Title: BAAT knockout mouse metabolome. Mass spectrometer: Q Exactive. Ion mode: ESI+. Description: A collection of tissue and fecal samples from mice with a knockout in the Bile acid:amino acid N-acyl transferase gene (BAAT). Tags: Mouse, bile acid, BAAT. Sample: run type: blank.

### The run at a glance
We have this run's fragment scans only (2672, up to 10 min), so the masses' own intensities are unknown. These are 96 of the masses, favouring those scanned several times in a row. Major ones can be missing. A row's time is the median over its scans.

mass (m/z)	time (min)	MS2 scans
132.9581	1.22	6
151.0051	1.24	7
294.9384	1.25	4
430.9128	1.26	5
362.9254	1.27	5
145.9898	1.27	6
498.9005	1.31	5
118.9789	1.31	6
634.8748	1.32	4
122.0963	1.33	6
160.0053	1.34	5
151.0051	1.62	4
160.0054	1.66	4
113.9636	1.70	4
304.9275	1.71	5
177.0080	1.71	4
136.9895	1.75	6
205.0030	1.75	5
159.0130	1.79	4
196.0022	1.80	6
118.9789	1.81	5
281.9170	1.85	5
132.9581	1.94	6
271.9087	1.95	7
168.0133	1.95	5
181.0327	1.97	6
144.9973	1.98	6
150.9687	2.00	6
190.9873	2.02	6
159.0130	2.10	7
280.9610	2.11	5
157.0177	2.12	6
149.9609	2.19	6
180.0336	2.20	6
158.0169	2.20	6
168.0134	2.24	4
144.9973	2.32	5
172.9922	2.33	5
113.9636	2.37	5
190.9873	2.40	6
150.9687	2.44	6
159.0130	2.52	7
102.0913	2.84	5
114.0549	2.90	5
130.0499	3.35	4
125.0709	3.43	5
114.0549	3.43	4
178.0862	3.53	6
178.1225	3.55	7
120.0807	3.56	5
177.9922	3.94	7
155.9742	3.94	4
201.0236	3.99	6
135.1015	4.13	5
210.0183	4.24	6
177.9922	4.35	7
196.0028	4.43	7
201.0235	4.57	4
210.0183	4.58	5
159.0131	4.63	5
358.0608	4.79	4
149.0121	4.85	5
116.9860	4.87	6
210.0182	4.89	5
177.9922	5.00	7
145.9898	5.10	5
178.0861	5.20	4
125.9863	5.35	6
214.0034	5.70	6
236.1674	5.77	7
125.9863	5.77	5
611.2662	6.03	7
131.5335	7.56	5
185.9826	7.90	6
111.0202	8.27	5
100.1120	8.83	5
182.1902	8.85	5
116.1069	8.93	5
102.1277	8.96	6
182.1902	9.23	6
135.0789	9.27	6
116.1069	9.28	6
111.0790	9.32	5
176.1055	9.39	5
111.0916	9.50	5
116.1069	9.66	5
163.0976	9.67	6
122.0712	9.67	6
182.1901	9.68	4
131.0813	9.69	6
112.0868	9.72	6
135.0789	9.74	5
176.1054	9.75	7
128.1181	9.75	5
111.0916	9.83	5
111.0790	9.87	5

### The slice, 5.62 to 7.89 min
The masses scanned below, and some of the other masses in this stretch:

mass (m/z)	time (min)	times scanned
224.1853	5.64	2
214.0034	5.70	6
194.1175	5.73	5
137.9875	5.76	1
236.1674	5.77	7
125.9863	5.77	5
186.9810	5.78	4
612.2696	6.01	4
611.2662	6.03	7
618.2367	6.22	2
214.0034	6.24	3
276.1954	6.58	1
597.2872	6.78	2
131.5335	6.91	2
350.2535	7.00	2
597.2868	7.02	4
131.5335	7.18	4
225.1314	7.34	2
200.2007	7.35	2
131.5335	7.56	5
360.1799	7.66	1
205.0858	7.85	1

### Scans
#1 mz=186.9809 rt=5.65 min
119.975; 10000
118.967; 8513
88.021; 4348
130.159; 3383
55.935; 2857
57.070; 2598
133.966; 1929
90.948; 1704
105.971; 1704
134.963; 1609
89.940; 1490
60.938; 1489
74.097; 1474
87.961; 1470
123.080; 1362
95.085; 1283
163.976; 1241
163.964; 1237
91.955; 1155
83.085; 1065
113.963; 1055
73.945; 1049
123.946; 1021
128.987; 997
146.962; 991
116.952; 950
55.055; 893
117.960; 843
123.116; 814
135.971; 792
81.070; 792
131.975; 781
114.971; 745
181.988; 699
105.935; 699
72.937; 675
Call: Reads as inorganic or metal-containing ion. Estimated probability 0.65.

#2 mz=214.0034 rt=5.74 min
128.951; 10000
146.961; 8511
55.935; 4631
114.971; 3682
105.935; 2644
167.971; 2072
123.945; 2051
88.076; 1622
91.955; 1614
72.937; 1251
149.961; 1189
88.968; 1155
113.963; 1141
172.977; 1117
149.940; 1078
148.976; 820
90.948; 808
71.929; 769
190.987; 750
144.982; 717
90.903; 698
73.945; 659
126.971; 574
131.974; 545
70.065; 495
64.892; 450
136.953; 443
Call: Reads as inorganic or metal-containing ion. Estimated probability 0.80.

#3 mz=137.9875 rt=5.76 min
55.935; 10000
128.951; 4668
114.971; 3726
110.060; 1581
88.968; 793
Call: Reads as inorganic or metal-containing ion. Estimated probability 0.80.

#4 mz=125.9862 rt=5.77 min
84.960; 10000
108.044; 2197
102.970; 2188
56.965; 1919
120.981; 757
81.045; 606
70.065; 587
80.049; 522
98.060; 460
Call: Reads as calcium adduct ion (CaC3H4NO2+). Estimated probability 0.65.

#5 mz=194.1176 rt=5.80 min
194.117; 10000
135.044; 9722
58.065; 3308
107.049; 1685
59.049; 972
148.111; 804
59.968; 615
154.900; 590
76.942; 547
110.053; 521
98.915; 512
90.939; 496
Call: [M]+ of C11H16NO2; best candidate, uncertain: (4-carboxyphenyl)methyl-trimethylazanium, C[N+](C)(C)Cc1ccc(C(=O)O)cc1. Estimated probability 0.55.
Chance of each structure for C11H16NO2 [M]+: (4-carboxyphenyl)methyl-trimethylazanium, C[N+](C)(C)Cc1ccc(C(=O)O)cc1, p=0.55; (3-carboxyphenyl)methyl-trimethylazanium, C[N+](C)(C)Cc1cccc(C(=O)O)c1, p=0.06; not listed, p=0.39
Fragment ions: 58.065 = C3H8N+; 59.049 = C3H7O+; 107.049 = C7H7O+; 135.044 = C8H7O2+; 148.111 = C10H14N+; 194.117 = precursor

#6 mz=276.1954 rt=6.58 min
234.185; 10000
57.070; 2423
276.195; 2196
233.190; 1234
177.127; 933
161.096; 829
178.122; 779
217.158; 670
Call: The ion is C17H26NO2+. Estimated probability 0.93.
Fragment ions: 57.070 = C4H9+; 161.096 = C11H13O+; 177.127 = C12H17O+; 178.122 = C11H16NO+; 217.158 = C15H21O+; 233.190 = C16H25O+; 234.185 = C15H24NO+; 276.195 = precursor

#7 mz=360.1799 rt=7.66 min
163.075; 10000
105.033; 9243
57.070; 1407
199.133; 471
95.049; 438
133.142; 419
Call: Best ion formula, uncertain: C20H26NO5+. Estimated probability 0.81.
Fragment ions: 57.070 = C4H9+; 95.049 = C6H7O+; 105.033 = C7H5O+; 163.075 = C10H11O2+; 199.133 = C11H19O3+

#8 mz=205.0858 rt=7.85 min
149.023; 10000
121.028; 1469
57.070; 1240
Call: The ion is C12H13O3+. Estimated probability 1.00.
Fragment ions: 57.070 = C4H9+; 121.028 = C7H5O2+; 149.023 = C8H5O3+

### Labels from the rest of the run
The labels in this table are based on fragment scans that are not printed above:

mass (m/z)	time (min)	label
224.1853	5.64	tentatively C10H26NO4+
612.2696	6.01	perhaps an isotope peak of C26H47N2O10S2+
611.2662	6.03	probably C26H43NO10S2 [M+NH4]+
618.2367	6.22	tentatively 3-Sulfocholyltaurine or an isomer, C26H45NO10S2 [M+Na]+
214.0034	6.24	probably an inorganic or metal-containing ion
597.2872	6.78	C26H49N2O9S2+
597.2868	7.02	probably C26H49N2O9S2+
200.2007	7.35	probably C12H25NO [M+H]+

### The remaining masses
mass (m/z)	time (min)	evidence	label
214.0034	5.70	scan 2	probably an inorganic or metal-containing ion
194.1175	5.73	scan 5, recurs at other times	tentatively (4-carboxyphenyl)methyl-trimethylazanium, C11H16NO2 [M]+, usually a lab contaminant (perhaps background, or a peak's tail)
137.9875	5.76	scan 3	probably an inorganic or metal-containing ion
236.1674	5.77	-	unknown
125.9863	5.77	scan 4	probably a calcium adduct ion
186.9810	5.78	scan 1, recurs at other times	probably an inorganic or metal-containing ion (perhaps background, or a peak's tail)
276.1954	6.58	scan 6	C17H26NO2+
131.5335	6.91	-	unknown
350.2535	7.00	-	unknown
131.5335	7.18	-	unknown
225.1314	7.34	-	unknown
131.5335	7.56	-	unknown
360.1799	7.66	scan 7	tentatively C20H26NO5+
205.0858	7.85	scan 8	C12H13O3+